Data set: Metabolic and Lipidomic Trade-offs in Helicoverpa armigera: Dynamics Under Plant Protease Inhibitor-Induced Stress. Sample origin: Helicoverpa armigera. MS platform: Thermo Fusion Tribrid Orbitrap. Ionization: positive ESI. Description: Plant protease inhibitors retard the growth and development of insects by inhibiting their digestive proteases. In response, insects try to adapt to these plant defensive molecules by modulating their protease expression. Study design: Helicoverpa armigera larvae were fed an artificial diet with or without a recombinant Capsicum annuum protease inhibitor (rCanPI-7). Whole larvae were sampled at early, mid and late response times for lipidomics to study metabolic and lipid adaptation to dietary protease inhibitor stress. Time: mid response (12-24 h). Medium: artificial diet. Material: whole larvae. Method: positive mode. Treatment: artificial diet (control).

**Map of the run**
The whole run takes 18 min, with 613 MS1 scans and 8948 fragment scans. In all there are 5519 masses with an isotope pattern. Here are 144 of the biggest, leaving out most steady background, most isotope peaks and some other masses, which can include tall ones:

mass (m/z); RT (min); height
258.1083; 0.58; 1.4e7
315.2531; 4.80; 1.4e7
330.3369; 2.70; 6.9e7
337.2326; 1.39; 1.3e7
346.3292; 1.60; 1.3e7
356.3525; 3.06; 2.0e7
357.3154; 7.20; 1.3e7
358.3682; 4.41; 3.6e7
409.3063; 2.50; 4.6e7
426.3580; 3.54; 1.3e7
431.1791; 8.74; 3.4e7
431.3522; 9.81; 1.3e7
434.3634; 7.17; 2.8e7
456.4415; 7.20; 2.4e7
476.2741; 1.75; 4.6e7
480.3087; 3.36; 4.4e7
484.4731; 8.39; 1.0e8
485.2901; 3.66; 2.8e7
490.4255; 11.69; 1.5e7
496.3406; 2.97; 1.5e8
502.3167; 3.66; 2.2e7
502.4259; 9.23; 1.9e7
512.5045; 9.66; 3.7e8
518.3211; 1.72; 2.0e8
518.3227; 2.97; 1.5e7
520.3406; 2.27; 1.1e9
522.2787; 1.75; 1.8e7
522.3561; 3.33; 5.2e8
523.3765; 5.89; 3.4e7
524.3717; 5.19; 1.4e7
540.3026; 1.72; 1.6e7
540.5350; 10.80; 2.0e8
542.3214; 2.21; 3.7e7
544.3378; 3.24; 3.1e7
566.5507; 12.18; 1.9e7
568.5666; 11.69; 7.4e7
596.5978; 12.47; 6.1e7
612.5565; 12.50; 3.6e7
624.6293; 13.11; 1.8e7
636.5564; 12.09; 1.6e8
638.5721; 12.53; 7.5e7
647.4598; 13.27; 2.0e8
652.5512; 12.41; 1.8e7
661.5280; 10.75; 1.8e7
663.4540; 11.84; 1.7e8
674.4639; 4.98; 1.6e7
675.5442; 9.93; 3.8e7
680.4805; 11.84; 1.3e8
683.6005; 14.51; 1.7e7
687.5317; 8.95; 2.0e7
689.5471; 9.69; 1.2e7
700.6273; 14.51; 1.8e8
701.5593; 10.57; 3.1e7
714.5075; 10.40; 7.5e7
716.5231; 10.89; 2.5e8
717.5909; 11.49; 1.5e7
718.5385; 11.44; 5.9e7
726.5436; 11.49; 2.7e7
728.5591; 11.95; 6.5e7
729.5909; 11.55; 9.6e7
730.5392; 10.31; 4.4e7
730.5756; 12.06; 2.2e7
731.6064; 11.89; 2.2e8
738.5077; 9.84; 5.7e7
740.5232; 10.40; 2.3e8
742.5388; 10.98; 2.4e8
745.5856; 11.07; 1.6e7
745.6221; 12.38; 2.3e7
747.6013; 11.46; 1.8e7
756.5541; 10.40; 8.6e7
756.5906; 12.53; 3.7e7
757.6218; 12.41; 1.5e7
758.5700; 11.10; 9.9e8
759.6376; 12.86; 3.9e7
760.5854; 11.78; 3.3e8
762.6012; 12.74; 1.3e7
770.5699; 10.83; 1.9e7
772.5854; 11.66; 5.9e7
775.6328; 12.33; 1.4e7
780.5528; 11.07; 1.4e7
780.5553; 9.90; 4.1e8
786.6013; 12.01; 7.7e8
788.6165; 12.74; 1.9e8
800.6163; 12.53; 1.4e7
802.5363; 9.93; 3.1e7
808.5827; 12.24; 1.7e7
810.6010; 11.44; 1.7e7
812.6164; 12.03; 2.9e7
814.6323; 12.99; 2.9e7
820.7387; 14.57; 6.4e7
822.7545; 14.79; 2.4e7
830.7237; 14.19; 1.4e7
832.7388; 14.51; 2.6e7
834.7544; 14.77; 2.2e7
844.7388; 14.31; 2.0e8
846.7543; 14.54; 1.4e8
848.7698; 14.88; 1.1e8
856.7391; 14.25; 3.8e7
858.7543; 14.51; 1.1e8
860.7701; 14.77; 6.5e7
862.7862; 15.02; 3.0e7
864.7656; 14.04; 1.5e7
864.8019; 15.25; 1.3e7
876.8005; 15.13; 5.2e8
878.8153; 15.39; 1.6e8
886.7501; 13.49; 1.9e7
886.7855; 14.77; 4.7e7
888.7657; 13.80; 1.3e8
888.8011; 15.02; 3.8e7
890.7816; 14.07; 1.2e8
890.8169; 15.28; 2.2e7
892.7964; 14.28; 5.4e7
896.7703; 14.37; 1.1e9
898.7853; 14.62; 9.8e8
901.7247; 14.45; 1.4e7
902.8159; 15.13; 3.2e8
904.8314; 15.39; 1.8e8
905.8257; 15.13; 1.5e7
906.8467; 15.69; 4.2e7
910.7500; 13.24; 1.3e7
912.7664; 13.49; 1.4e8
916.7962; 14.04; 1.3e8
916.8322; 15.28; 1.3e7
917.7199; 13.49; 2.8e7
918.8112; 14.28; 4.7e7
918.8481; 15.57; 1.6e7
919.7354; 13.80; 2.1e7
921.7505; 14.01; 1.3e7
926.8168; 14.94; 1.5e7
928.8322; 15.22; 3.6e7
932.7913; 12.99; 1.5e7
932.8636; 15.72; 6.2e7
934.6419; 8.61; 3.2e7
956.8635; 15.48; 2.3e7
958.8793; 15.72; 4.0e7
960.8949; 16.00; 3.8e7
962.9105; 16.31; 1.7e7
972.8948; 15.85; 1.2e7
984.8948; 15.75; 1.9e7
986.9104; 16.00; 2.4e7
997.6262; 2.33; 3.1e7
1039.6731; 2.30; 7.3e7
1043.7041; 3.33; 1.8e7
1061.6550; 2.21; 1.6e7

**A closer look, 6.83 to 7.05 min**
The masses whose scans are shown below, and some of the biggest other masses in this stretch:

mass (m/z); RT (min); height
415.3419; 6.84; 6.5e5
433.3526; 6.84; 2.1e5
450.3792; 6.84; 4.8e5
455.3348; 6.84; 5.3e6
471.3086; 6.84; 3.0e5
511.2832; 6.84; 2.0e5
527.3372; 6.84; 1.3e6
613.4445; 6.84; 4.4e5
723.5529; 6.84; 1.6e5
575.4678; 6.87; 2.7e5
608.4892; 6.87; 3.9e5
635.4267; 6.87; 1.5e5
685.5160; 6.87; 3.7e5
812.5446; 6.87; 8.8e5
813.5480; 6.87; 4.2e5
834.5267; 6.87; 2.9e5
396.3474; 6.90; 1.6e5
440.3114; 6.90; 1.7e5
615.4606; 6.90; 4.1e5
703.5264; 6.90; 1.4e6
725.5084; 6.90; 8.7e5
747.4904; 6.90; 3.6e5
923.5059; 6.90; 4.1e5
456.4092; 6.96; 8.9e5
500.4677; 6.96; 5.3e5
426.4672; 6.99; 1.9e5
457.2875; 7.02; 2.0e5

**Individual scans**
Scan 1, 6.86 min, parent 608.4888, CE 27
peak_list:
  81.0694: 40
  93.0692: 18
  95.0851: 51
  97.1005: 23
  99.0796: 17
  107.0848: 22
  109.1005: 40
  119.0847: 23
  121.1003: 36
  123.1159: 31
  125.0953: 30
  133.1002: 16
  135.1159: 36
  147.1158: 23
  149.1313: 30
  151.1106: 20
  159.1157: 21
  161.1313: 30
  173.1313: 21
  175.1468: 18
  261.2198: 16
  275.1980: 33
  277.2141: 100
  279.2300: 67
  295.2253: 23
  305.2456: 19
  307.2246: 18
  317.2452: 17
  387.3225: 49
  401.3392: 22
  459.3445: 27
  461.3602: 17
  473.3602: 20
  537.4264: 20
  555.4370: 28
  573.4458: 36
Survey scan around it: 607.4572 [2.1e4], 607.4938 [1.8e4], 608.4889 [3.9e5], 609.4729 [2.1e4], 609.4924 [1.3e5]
Tentative composition C36H66NO6+. Another ion of the same compound would help confirm this.
Peak formulas, by exact mass: 81.0694: C6H9+; 93.0692: C7H9+; 95.0851: C7H11+; 97.1005: C7H13+; 99.0796: C6H11O+; 107.0848: C8H11+; 109.1005: C8H13+; 119.0847: C9H11+; 121.1003: C9H13+; 123.1159: C9H15+; 125.0953: C8H13O+; 133.1002: C10H13+; 135.1159: C10H15+; 147.1158: C11H15+; 149.1313: C11H17+; 151.1106: C10H15O+; 159.1157: C12H15+; 161.1313: C12H17+; 173.1313: C13H17+; 175.1468: C13H19+; 261.2198: C18H29O+; 277.2141: C18H29O2+; 279.2300: C18H31O2+; 295.2253: C18H31O3+; 305.2456: C20H33O2+; 307.2246: C19H31O3+; 317.2452: C21H33O2+; 387.3225: C26H43O2+; 401.3392: C27H45O2+; 461.3602: C29H49O4+; 537.4264: C36H57O3+; 555.4370: C36H59O4+ (loss of 2 H2O + NH3)

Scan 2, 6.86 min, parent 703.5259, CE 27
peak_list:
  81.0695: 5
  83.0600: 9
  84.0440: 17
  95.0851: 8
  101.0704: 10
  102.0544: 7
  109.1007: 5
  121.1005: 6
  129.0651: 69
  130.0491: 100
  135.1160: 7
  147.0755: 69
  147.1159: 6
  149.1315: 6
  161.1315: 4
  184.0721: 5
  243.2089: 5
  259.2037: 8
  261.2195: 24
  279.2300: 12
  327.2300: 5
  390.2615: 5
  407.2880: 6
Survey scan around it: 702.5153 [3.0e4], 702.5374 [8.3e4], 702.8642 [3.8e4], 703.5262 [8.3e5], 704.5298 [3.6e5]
Likely formula C41H70N2O7 ([M+H]+, ion C41H71N2O7+). Another ion of the same compound would help confirm this.
Peak formulas, by exact mass: 81.0695: C6H9+; 83.0600: C4H7N2+; 84.0440: C4H6NO+; 95.0851: C7H11+; 101.0704: C4H9N2O+; 102.0544: C4H8NO2+; 109.1007: C8H13+; 121.1005: C9H13+; 129.0651: C5H9N2O2+; 130.0491: C5H8NO3+; 135.1160: C10H15+; 147.0755: C5H11N2O3+; 147.1159: C11H15+; 149.1315: C11H17+; 161.1315: C12H17+; 243.2089: C18H27+; 259.2037: C18H27O+; 261.2195: C18H29O+; 279.2300: C18H31O2+; 327.2300: C22H31O2+; 390.2615: C23H36NO4+; 407.2880: C23H39N2O4+

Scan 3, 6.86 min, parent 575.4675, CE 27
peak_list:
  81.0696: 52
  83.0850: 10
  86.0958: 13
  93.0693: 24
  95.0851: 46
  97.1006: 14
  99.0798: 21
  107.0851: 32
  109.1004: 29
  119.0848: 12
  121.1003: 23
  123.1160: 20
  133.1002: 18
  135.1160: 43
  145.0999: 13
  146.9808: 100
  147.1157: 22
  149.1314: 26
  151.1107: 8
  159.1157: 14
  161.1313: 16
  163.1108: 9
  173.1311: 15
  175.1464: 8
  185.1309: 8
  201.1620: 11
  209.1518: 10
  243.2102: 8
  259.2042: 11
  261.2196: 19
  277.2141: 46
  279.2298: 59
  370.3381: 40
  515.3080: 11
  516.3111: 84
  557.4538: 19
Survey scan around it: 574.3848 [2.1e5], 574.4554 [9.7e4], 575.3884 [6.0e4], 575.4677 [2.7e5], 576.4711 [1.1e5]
Neutral losses: H2O to 557.4538. Small ions: 173.1311 C13H17+, 163.1108 C11H15O+, 161.1313 C12H17+, 159.1157 C12H15+, 151.1107 C10H15O+, 149.1314 C11H17+, 147.1157 C11H15+, 145.0999 C11H13+, 135.1160 C10H15+, 133.1002 C10H13+, 123.1160 C9H15+, 121.1003 C9H13+, 119.0848 C9H11+, 109.1004 C8H13+, 107.0851 C8H11+, 99.0798 C6H11O+, 97.1006 C7H13+, 95.0851 C7H11+, 93.0693 C7H9+, 86.0958 C5H12N+, 83.0850 C6H11+, 81.0696 C6H9+. No formula scored well. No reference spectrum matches.

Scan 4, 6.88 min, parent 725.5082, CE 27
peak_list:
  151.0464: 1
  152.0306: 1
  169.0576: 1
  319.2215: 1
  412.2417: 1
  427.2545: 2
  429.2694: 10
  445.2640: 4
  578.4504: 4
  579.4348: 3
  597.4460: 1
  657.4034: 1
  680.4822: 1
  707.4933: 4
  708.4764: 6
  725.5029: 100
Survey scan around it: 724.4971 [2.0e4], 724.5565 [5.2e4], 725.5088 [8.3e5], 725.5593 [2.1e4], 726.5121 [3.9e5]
Elutes with scan 2, and the two masses fit one molecule, C41H70N2O7, as [M+H]+ there and [M+Na]+ here. So this ion is probably C41H70N2NaO7+.
Peak formulas, by exact mass: 151.0464: C5H8N2NaO2+; 152.0306: C5H7NNaO3+; 169.0576: C5H10N2NaO3+; 427.2545: C23H36N2NaO4+; 429.2694: C23H38N2NaO4+; 445.2640: C23H38N2NaO5+; 578.4504: C36H61NNaO3+; 680.4822: C40H67NNaO6+ (loss of CH3NO); 707.4933: C41H68N2NaO6+ (loss of H2O); 708.4764: C41H67NNaO7+ (loss of NH3); 725.5029: C41H70N2NaO7+ (precursor)

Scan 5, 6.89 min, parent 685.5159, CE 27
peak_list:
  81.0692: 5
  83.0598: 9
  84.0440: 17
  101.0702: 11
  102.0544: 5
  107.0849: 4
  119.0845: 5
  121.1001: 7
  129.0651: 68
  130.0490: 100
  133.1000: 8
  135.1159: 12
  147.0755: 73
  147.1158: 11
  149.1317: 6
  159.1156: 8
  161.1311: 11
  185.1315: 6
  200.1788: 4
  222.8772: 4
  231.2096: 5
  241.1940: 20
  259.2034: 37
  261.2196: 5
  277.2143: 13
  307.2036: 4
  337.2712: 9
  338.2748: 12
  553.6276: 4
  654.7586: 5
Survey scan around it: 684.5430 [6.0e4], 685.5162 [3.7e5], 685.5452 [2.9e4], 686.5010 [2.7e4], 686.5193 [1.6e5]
Likely formula C41H68N2O6 ([M+H]+, ion C41H69N2O6+). Class: Carboxylic acids and derivatives.
Peak formulas, by exact mass: 81.0692: C6H9+; 83.0598: C4H7N2+; 84.0440: C4H6NO+; 101.0702: C4H9N2O+; 102.0544: C4H8NO2+; 107.0849: C8H11+; 119.0845: C9H11+; 121.1001: C9H13+; 129.0651: C5H9N2O2+; 130.0490: C5H8NO3+; 133.1000: C10H13+; 135.1159: C10H15+; 147.0755: C5H11N2O3+; 147.1158: C11H15+; 149.1317: C11H17+; 159.1156: C12H15+; 161.1311: C12H17+; 185.1315: C14H17+; 231.2096: C17H27+; 241.1940: C18H25+; 259.2034: C18H27O+; 261.2196: C18H29O+; 277.2143: C18H29O2+; 307.2036: C22H27O+; 337.2712: C21H37O3+

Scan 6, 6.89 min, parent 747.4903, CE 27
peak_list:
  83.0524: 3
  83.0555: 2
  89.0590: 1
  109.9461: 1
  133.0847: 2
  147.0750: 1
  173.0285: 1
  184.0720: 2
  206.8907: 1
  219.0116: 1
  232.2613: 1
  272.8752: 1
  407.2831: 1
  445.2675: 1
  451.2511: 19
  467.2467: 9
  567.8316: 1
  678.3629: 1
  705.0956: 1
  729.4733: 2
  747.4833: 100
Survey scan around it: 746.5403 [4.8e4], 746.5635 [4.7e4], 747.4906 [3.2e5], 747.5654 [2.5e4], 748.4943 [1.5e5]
Comes out with scan 2, and together they fit one molecule, C41H70N2O7, as [M+H]+ there and [M+2Na-H]+ here. Without that clue: Small ions: 147.0750 C5H11N2O3+, 89.0590 C4H9O2+. No formula scored well. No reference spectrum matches.

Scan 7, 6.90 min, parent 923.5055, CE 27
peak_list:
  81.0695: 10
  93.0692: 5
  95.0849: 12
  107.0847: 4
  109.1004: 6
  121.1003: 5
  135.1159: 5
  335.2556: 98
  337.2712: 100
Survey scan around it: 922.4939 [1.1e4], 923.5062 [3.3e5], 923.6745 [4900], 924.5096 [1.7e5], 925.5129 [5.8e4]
Likely formula C45H80O15P2 ([M+H]+, ion C45H81O15P2+).
Peak formulas, by exact mass: 81.0695: C6H9+; 93.0692: C7H9+; 95.0849: C7H11+; 107.0847: C8H11+; 109.1004: C8H13+; 121.1003: C9H13+; 135.1159: C10H15+; 335.2556: C21H35O3+; 337.2712: C21H37O3+

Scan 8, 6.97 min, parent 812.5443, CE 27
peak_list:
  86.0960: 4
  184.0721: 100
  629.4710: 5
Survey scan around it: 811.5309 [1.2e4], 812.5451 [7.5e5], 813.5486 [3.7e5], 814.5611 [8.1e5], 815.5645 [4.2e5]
Likely formula C44H78NO10P ([M+H]+, ion C44H79NO10P+).
Peak formulas, by exact mass: 86.0960: C5H12N+; 184.0721: C5H15NO4P+; 629.4710: C32H70O9P+

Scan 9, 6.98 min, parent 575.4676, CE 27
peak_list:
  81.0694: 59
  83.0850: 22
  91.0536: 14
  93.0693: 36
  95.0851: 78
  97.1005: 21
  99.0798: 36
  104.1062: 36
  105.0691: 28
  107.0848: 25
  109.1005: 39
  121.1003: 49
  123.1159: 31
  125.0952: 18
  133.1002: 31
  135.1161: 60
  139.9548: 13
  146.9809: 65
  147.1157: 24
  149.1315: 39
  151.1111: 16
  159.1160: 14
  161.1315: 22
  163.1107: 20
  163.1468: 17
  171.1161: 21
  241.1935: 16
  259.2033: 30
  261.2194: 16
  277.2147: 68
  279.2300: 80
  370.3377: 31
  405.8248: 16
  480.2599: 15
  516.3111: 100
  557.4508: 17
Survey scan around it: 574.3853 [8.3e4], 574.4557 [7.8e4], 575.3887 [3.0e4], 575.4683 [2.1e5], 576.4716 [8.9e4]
Tentative composition C36H63O5+. Another ion of the same compound would help confirm this.
Peak formulas, by exact mass: 81.0694: C6H9+; 83.0850: C6H11+; 91.0536: C7H7+; 93.0693: C7H9+; 95.0851: C7H11+; 97.1005: C7H13+; 99.0798: C6H11O+; 105.0691: C8H9+; 107.0848: C8H11+; 109.1005: C8H13+; 121.1003: C9H13+; 123.1159: C9H15+; 125.0952: C8H13O+; 133.1002: C10H13+; 135.1161: C10H15+; 147.1157: C11H15+; 149.1315: C11H17+; 151.1111: C10H15O+; 159.1160: C12H15+; 161.1315: C12H17+; 163.1107: C11H15O+; 163.1468: C12H19+; 171.1161: C13H15+; 241.1935: C18H25+; 259.2033: C18H27O+; 261.2194: C18H29O+; 277.2147: C18H29O2+; 279.2300: C18H31O2+

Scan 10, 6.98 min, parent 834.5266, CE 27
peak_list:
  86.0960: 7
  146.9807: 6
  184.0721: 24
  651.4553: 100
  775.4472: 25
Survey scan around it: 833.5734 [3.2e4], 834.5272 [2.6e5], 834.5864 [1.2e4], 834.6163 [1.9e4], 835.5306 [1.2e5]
Comes out with scan 8, and the two masses fit one molecule, C44H78NO10P, as [M+H]+ there and [M+Na]+ here. The ion is then C44H78NNaO10P+.
Peak formulas, by exact mass: 86.0960: C5H12N+; 146.9807: C2H5NaO4P+; 775.4472: C41H69NaO10P+ (loss of C3H9N)

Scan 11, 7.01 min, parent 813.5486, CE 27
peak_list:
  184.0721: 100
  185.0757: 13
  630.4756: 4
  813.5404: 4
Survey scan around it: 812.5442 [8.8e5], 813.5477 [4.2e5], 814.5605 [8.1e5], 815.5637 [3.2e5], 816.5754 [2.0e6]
Ion formula C44H79NO10P+; adduct and structure open. Class: Glycerophospholipids. The selected precursor is its M+1 isotope peak.

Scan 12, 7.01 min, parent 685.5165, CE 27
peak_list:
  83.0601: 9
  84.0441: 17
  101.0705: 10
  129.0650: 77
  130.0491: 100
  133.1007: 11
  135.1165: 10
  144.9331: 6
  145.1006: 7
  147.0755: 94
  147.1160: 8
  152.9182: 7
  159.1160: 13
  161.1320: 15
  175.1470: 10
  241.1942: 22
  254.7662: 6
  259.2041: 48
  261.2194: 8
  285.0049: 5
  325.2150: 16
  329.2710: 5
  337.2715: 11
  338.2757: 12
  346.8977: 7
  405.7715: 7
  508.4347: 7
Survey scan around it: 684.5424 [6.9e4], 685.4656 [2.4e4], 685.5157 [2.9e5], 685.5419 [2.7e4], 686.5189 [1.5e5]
Likely formula C41H68N2O6 ([M+H]+, ion C41H69N2O6+). Class: Carboxylic acids and derivatives.
Peak formulas, by exact mass: 83.0601: C4H7N2+; 84.0441: C4H6NO+; 101.0705: C4H9N2O+; 129.0650: C5H9N2O2+; 130.0491: C5H8NO3+; 133.1007: C10H13+; 135.1165: C10H15+; 145.1006: C11H13+; 147.0755: C5H11N2O3+; 147.1160: C11H15+; 159.1160: C12H15+; 161.1320: C12H17+; 175.1470: C13H19+; 241.1942: C18H25+; 259.2041: C18H27O+; 261.2194: C18H29O+; 325.2150: C22H29O2+; 337.2715: C21H37O3+; 508.4347: C31H58NO4+

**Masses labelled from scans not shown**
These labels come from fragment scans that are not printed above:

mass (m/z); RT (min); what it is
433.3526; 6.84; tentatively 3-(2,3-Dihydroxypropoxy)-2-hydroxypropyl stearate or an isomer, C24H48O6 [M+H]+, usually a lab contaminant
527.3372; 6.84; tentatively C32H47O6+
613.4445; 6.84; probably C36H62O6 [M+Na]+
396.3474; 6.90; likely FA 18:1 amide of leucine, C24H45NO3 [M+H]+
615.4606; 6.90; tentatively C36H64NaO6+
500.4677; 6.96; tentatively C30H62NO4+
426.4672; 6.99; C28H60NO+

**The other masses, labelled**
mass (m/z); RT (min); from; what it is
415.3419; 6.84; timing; probably [M+H-H2O]+ of the molecule that gives 433.3526 (C24H48O6), usually a lab contaminant
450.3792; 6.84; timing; probably [M+NH4]+ of the molecule that gives 433.3526 (C24H48O6), usually a lab contaminant
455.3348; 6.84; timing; probably [M+Na]+ of the molecule that gives 433.3526 (C24H48O6), usually a lab contaminant
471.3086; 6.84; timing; probably [M+K]+ of the molecule that gives 433.3526 (C24H48O6), usually a lab contaminant
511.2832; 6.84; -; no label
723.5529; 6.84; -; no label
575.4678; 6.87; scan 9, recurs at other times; tentatively C36H63O5+ (perhaps background, or a peak's tail)
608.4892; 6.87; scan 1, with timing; probably [M+NH4]+ of the molecule that gives 613.4445 (C36H62O6)
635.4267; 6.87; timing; probably [M+2Na-H]+ of the molecule that gives 613.4445 (C36H62O6)
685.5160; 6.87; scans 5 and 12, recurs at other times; probably C41H68N2O6 [M+H]+ (perhaps background, or a peak's tail)
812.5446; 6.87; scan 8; probably C44H78NO10P [M+H]+
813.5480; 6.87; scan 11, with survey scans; probably an isotope peak of 812.5446
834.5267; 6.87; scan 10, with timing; probably [M+Na]+ of the molecule that gives 812.5446 (C44H78NO10P)
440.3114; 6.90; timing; probably [M+2Na-H]+ of the molecule that gives 396.3474 (likely FA 18:1 amide of leucine)
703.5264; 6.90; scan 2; probably C41H70N2O7 [M+H]+
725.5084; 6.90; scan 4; probably C41H70N2O7 [M+Na]+
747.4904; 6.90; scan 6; no label
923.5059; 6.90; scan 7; probably C45H80O15P2 [M+H]+
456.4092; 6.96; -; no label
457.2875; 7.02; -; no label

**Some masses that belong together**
- At 6.84 min, 5 masses probably come from one molecule, tentatively 3-(2,3-Dihydroxypropoxy)-2-hydroxypropyl stearate or an isomer (C24H48O6), usually a lab contaminant: 433.3526 [M+H]+, 455.3348 [M+Na]+, 450.3792 [M+NH4]+, 471.3086 [M+K]+ and 415.3419 [M+H-H2O]+.
- At 6.84 min, 3 masses probably come from one molecule, C36H62O6: 613.4445 [M+Na]+, 608.4892 [M+NH4]+ and 635.4267 [M+2Na-H]+.
- At 6.87 min, 2 masses probably come from one molecule, C44H78NO10P: 812.5446 [M+H]+ and 834.5267 [M+Na]+.
- At 6.90 min, 2 masses probably come from one molecule, likely FA 18:1 amide of leucine (C24H45NO3): 396.3474 [M+H]+ and 440.3114 [M+2Na-H]+.